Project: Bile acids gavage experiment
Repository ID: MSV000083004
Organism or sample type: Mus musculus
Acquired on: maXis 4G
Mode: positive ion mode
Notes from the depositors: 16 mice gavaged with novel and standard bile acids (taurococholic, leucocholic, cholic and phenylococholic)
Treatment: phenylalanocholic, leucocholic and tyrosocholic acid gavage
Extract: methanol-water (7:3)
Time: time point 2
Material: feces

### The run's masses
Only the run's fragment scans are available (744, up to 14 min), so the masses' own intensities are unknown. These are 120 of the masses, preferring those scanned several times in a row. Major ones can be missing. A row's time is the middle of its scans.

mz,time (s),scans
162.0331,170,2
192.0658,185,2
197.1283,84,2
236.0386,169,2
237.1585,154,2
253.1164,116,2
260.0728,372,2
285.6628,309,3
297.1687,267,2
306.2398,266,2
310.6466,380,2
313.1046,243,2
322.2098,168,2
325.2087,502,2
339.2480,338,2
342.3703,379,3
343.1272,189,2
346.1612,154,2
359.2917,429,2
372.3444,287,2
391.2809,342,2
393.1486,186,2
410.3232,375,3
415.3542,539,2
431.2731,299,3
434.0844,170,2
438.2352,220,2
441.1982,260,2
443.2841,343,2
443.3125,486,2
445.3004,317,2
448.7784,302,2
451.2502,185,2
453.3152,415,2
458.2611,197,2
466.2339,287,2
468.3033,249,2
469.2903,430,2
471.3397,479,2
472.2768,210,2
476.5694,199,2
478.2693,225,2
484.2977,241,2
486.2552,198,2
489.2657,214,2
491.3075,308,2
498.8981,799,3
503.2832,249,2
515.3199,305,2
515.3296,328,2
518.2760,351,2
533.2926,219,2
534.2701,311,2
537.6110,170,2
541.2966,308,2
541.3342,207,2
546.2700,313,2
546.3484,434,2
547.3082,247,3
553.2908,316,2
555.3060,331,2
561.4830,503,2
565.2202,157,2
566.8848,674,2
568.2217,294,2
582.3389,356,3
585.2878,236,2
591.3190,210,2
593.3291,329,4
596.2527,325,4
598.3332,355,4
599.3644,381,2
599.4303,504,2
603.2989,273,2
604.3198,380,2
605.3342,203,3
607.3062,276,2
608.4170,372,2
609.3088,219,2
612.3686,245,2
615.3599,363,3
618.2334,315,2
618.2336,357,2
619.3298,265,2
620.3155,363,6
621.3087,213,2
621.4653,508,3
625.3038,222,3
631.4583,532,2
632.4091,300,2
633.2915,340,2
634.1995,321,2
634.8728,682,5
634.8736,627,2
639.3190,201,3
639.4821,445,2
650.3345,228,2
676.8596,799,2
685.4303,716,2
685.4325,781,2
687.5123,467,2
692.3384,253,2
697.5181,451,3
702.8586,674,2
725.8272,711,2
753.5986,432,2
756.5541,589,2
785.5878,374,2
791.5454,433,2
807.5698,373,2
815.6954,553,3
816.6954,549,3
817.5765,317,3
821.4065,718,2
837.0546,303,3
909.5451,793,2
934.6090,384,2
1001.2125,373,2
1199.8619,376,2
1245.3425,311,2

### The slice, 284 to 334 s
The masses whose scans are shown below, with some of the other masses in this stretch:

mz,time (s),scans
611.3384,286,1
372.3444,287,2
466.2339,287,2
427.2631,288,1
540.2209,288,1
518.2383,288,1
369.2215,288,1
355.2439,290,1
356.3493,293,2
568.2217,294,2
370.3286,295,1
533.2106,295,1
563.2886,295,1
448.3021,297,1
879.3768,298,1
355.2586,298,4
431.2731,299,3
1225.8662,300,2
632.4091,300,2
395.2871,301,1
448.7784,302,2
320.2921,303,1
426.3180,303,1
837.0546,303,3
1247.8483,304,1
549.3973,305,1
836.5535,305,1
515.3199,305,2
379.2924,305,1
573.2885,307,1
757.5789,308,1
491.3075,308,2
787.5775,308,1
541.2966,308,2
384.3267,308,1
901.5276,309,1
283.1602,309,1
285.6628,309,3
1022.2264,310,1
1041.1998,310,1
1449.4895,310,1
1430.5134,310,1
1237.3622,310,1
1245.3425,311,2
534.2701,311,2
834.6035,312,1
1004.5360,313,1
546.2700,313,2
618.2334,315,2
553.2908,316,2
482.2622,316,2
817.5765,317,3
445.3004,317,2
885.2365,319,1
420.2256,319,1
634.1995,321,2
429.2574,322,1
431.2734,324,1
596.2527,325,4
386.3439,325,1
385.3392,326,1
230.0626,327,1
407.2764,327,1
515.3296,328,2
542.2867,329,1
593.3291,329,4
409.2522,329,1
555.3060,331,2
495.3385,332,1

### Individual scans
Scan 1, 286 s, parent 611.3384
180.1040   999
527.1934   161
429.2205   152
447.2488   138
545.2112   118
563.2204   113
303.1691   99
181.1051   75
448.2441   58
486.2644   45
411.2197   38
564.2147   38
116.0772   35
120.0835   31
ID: Tentative composition C33H47N4O7+. This scan alone may not settle the call. Some main peaks are unassigned, so the spectrum may be mixed.

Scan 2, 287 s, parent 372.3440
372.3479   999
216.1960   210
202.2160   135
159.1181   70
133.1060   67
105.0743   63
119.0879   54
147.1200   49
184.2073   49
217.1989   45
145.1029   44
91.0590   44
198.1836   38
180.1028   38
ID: C22H46NO3+; most likely C22H46NO3 as [M]+. No structure assigned.

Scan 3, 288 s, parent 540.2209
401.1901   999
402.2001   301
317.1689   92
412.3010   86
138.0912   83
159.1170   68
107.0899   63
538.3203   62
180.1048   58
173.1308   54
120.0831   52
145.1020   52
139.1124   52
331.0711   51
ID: C24H39NNaO9S+; most likely C24H39NO9S as [M+Na]+. No structure assigned. This ion alone may not settle the call.
Peak formulas, by exact mass: 120.0831 C5H14NS+; 138.0912 C8H12NO+; 139.1124 C9H15O+; 145.1020 C11H13+; 159.1170 C12H15+; 180.1048 C7H18NO2S+; 401.1901 C19H31NO6S+•; 402.2001 C21H31NaO6+•

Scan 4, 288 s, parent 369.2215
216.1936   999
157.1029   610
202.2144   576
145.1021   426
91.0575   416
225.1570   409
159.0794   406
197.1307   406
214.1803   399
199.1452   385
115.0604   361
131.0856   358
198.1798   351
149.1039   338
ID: Low-mass fragments fit 145.1021 C11H13+, 131.0856 C10H11+. Formula: undetermined. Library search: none.

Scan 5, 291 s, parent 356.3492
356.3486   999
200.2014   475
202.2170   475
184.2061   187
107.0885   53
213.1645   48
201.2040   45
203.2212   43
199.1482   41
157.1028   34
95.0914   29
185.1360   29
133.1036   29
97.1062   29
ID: Ranked ion formulas (unconfirmed): C22H46NO2+, score 0.18. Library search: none.

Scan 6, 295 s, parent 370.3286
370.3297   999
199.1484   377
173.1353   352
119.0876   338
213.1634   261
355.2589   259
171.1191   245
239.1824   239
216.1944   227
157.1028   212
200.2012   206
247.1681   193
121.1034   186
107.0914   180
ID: Tentative composition C22H44NO3+. Some main peaks are unassigned, so the spectrum may be mixed.

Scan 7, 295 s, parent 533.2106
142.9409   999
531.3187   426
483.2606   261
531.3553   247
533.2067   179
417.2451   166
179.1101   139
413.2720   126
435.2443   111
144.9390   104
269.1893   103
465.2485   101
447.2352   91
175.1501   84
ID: Formula: undetermined. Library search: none.

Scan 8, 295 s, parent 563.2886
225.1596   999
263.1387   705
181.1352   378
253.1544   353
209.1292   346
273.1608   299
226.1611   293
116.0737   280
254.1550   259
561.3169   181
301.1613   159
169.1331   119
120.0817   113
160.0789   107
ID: Tentative composition C28H43N4O6S+.
Peak formulas, by exact mass: 120.0817 C8H10N+; 160.0789 C7H14NOS+; 169.1331 C9H17N2O+; 181.1352 C10H17N2O+; 209.1292 C11H17N2O2+; 225.1596 C12H21N2O2+; 253.1544 C13H21N2O3+; 263.1387 C14H19N2O3+; 273.1608 C16H21N2O2+

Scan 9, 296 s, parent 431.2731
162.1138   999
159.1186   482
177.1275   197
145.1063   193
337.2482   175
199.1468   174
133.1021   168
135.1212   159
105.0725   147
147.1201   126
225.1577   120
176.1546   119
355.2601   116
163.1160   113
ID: Tentative composition C24H40NaO5+. Some main peaks are unassigned, so the spectrum may be mixed.

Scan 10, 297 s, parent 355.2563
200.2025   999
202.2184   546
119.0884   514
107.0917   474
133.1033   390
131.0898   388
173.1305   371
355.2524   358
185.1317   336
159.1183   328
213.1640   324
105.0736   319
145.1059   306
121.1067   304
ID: Formula: undetermined. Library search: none.

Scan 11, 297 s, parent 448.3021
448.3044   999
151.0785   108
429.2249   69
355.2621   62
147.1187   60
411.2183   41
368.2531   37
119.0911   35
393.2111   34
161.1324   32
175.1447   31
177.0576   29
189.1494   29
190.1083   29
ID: Tentative composition C26H42NO5+.

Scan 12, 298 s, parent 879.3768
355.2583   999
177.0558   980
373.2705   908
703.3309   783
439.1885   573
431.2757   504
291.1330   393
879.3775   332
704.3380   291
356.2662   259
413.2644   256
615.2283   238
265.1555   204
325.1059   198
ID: C48H55N4O12+; most likely C48H54N4O12 as [M+H]+. No structure assigned. This scan alone may not settle the call.
Peak formulas, by exact mass: 177.0558 C10H9O3+; 265.1555 C14H21N2O3+; 291.1330 C15H19N2O4+; 373.2705 C19H37N2O5+; 879.3775 C48H55N4O12+ precursor

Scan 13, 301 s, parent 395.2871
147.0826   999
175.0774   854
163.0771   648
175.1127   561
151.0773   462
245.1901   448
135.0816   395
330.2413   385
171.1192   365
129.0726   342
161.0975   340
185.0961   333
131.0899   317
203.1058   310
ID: Low-mass fragments fit 135.0816 C9H11O+. Formula: undetermined. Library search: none.

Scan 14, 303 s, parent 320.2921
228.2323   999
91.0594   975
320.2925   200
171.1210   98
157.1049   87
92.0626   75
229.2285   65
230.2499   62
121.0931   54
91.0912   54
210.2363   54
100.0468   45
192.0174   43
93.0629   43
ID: C21H38NO+; most likely C21H38NO as [M]+. No structure assigned. Likely class: Benzene and substituted derivatives.
Ranked candidates for C21H38NO [M]+: benzyl-(12-hydroxydodecyl)-dimethylazanium, C[N+](C)(CCCCCCCCCCCCO)Cc1ccccc1 0.46; benzyl-(2-hydroxydodecyl)-dimethylazanium, CCCCCCCCCCC(O)C[N+](C)(C)Cc1ccccc1 0.17; not listed 0.37
Peak formulas, by exact mass: 228.2323 C14H30NO+ (loss of C7H8); 230.2499 C14H32NO+ (loss of C7H6); 320.2925 C21H38NO+ precursor

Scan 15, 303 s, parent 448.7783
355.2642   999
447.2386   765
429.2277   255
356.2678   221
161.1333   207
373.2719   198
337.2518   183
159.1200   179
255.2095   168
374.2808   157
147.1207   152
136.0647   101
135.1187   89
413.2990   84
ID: Low-mass fragments fit 161.1333 C12H17+. Formula: undetermined. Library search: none.

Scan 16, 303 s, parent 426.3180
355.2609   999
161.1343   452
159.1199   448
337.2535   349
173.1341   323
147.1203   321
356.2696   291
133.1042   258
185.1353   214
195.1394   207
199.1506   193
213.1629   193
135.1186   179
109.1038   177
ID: Composition C24H44NO5+; not identified further. This scan alone may not settle the call. Some main peaks are unassigned, so the spectrum may be mixed.

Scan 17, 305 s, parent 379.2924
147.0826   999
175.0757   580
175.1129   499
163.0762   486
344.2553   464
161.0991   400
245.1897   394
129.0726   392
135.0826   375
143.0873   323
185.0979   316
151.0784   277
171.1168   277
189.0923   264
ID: Low-mass fragments fit 171.1168 C13H15+. Formula: undetermined. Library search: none.

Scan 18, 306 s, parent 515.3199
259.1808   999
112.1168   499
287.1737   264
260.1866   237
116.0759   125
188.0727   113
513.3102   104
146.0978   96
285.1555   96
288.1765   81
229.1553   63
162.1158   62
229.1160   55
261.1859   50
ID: C28H43N4O5+; most likely C28H42N4O5 as [M+H]+. No structure assigned. Likely class: Carboxylic acids and derivatives.
Peak formulas, by exact mass: 146.0978 C10H12N+; 229.1553 C11H21N2O3+; 259.1808 C16H23N2O+; 285.1555 C12H21N4O4+

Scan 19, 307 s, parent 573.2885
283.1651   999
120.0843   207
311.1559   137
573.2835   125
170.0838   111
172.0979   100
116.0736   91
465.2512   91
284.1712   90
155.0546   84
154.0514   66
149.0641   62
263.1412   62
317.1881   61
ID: Tentative composition C29H41N4O8+. This scan alone may not settle the call.
Peak formulas, by exact mass: 155.0546 C4H11O6+; 170.0838 C11H10N2+•; 172.0979 C8H14NO3+; 263.1412 C14H19N2O3+; 283.1651 C14H23N2O4+

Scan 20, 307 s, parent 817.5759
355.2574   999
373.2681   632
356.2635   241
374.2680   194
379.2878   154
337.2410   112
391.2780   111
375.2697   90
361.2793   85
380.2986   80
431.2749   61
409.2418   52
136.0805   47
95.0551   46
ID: Composition C48H81O10+; not identified further. Some main peaks are unassigned, so the spectrum may be mixed.

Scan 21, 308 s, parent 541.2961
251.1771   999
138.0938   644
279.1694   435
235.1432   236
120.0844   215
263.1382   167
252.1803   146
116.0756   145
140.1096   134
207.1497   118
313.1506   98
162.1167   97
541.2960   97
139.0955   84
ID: Tentative composition C29H41N4O6+. This scan alone may not settle the call.
Peak formulas, by exact mass: 207.1497 C12H19N2O+; 235.1432 C13H19N2O2+; 251.1771 C14H23N2O2+; 263.1382 C14H19N2O3+; 279.1694 C15H23N2O3+; 313.1506 C13H21N4O5+

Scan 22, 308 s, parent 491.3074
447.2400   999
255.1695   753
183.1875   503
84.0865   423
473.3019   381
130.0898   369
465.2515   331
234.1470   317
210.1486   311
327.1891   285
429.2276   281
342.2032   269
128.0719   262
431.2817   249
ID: Tentative composition C27H43N2O6+. This scan alone may not settle the call.

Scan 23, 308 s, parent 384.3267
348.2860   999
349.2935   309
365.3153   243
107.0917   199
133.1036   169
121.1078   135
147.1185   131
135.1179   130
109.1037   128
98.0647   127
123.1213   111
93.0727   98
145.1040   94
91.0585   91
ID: Losses from the precursor: H2O + NH3 to 349.2935. Low-mass fragments fit 135.1179 C10H15+. Ranked ion formulas (unconfirmed): C23H46NOS+, score 0.27. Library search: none.

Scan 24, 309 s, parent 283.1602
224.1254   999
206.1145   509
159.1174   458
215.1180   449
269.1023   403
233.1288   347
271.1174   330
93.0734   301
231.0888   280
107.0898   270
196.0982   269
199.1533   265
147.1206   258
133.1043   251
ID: Formula: undetermined. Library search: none.

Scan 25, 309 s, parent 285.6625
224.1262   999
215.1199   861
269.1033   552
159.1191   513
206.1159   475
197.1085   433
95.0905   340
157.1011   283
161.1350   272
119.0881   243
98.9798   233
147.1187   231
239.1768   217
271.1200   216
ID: Formula: undetermined. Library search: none.

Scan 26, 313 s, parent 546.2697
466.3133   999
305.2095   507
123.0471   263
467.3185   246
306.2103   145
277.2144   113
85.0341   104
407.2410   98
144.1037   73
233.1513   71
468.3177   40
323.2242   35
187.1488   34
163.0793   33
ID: Composition C26H44NO9S+; not identified further.

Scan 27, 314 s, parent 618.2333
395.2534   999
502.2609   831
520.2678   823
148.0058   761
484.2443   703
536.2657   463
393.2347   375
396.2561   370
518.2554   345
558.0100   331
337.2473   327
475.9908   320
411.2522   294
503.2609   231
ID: [M+Na]+ of C26H45NO10S2; a weak lead is 3-Sulfocholyltaurine, CC(CCC(=O)NCCS(=O)(=O)O)C1CCC2C3C(O)CC4CC(OS(=O)(=O)O)CCC4(C)C3CC(O)C12C or something close to it.
Ranked candidates for C26H45NO10S2 [M+Na]+: 3-Sulfocholyltaurine, CC(CCC(=O)NCCS(=O)(=O)O)C1CCC2C3C(O)CC4CC(OS(=O)(=O)O)CCC4(C)C3CC(O)C12C 0.20; CC(CCC(=O)NCCS(=O)(=O)O)C1CCC2C3C(OS(=O)(=O)O)CC4CC(O)CCC4(C)C3CC(O)C12C 0.07; not listed 0.73
Peak formulas, by exact mass: 148.0058 C4H6NO3S+; 484.2443 C21H42NO7S2+ (loss of C5H3NaO3); 536.2657 C26H43NNaO7S+ (loss of H2O3S)

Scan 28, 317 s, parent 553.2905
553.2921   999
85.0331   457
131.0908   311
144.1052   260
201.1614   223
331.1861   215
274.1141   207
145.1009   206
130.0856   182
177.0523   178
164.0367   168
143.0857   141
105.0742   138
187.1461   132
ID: Low-mass fragments fit 145.1009 C11H13+, 143.0857 C11H11+. Formula: undetermined. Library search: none.

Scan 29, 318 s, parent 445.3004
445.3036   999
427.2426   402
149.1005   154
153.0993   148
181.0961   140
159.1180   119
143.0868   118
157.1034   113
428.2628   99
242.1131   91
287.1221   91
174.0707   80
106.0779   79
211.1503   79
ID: Low-mass fragments fit 159.1180 C12H15+, 143.0868 C11H11+. Formula: undetermined. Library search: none.

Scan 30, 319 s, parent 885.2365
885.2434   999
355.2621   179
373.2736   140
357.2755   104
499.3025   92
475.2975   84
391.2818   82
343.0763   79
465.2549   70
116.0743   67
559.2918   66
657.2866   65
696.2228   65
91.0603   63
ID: [M+Na]+ of C40H46O21; probably COc1cc(C=CC(=O)OCC2OC(COC(C)=O)(OC3OC(COC(C)=O)C(OC(C)=O)C(O)C3OC(C)=O)C(OC(=O)C=Cc3ccc(O)c(OC)c3)C2O)ccc1O or a near isomer. This scan alone may not settle the call.
Ranked candidates for C40H46O21 [M+Na]+: COc1cc(C=CC(=O)OCC2OC(COC(C)=O)(OC3OC(COC(C)=O)C(OC(C)=O)C(O)C3OC(C)=O)C(OC(=O)C=Cc3ccc(O)c(OC)c3)C2O)ccc1O 0.14; COc1cc(C=CC(=O)OCC2OC(COC(C)=O)(OC3OC(COC(C)=O)C(O)C(OC(C)=O)C3OC(C)=O)C(OC(=O)C=Cc3ccc(O)c(OC)c3)C2O)ccc1O 0.08; COc1cc(C=CC(=O)OCC2OC(COC(C)=O)(OC3OC(COC(C)=O)C(OC(C)=O)C(OC(C)=O)C3O)C(OC(=O)C=Cc3ccc(O)c(OC)c3)C2O)ccc1O 0.05; COc1cc(C=CC(=O)OCC2OC(CO)(OC3OC(COC(C)=O)C(OC(C)=O)C(O)C3OC(C)=O)C(OC(=O)C=Cc3ccc(OC(C)=O)c(OC)c3)C2O)ccc1O (in silico) 0.03; not listed 0.70

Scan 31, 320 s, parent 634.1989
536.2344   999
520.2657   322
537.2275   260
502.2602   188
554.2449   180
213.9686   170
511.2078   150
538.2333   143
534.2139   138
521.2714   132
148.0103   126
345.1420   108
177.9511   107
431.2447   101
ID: Losses from the precursor: SO3 to 554.2449. Formula: undetermined. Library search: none.

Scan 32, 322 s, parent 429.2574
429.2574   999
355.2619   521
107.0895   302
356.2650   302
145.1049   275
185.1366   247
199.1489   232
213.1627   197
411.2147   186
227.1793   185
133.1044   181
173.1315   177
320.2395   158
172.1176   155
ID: Losses from the precursor: C2H2O3 to 355.2619. Formula: undetermined. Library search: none.

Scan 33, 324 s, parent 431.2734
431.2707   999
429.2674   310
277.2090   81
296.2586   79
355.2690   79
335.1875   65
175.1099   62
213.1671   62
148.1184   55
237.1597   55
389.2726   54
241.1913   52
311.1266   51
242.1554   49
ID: Formula: undetermined. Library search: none.

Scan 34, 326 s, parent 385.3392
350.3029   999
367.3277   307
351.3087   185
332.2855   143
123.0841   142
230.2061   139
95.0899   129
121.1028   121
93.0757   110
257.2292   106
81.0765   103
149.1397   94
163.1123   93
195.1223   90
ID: Tentative composition C22H45N2O3+. This scan alone may not settle the call.

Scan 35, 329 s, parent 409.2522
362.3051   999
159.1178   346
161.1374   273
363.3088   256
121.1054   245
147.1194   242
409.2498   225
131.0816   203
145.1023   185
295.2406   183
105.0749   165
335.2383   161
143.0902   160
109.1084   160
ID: Low-mass fragments fit 159.1178 C12H15+, 145.1023 C11H13+. Formula: undetermined. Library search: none.

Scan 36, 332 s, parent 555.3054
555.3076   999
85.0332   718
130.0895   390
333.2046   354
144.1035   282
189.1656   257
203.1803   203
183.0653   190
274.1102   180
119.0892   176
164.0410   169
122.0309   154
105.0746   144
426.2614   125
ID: Tentative composition C26H48N2NaO7S+. This ion alone may not settle the call.
Peak formulas, by exact mass: 105.0746 C5H13S+; 119.0892 C6H15S+; 164.0410 C8H8N2S+•; 183.0653 C9H11O4+; 189.1656 C14H21+; 203.1803 C15H23+; 555.3076 C26H48N2NaO7S+ precursor

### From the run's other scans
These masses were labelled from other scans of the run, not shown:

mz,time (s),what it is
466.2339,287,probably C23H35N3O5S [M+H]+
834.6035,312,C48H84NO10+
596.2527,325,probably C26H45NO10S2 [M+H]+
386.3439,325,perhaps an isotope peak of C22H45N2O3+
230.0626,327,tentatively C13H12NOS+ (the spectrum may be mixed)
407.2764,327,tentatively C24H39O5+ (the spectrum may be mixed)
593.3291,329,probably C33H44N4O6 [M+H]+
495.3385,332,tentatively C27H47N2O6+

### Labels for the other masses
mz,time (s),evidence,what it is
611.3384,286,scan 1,tentatively C33H47N4O7+ (the spectrum may be mixed)
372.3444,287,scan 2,probably C22H46NO3 [M]+
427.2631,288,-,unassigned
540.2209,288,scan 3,probably C24H39NO9S [M+Na]+
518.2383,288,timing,probably [M+H]+ of the molecule that gives 540.2209 (C24H39NO9S)
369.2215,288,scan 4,unassigned
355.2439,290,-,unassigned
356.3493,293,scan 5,unassigned
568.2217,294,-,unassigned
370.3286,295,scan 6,tentatively C22H44NO3+ (the spectrum may be mixed)
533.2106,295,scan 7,unassigned
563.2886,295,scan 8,tentatively C28H43N4O6S+
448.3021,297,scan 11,tentatively C26H42NO5+
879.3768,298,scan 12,probably C48H54N4O12 [M+H]+
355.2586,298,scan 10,unassigned
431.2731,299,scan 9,tentatively C24H40NaO5+ (the spectrum may be mixed)
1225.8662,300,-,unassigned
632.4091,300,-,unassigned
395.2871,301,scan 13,unassigned
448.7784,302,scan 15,unassigned
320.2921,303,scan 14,probably C21H38NO [M]+
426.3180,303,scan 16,probably C24H44NO5+ (the spectrum may be mixed)
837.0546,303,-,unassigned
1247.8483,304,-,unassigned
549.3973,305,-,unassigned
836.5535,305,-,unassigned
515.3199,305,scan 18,probably C28H42N4O5 [M+H]+
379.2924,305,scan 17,unassigned
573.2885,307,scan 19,tentatively C29H41N4O8+
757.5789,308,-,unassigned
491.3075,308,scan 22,tentatively C27H43N2O6+
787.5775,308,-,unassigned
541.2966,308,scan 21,tentatively C29H41N4O6+
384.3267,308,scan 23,unassigned
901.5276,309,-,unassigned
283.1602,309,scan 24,unassigned
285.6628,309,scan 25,unassigned
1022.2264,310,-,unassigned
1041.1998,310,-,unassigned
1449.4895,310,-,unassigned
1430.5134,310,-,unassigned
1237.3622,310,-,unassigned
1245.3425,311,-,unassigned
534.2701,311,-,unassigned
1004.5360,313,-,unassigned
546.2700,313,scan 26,probably C26H44NO9S+
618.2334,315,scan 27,"tentatively 3-Sulfocholyltaurine or an isomer, C26H45NO10S2 [M+Na]+"
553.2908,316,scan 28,unassigned
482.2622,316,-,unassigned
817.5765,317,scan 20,probably C48H81O10+ (the spectrum may be mixed)
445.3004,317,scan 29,unassigned
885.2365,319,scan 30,"likely COc1cc(C=CC(=O)OCC2OC(COC(C)=O)(OC3OC(COC(C)=O)C(OC(C)=O)C(O)C3OC(C)=O)C(OC(=O)C=Cc3ccc(O)c(OC)c3)C2O)ccc1O or an isomer, C40H46O21 [M+Na]+"
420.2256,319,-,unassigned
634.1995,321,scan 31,unassigned
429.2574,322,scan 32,unassigned
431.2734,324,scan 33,unassigned
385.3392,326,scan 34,tentatively C22H45N2O3+
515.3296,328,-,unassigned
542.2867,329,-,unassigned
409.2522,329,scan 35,unassigned
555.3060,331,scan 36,tentatively C26H48N2NaO7S+

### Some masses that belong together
- At 288 s, 2 masses probably come from one molecule, C24H39NO9S: 540.2209 [M+Na]+ and 518.2383 [M+H]+.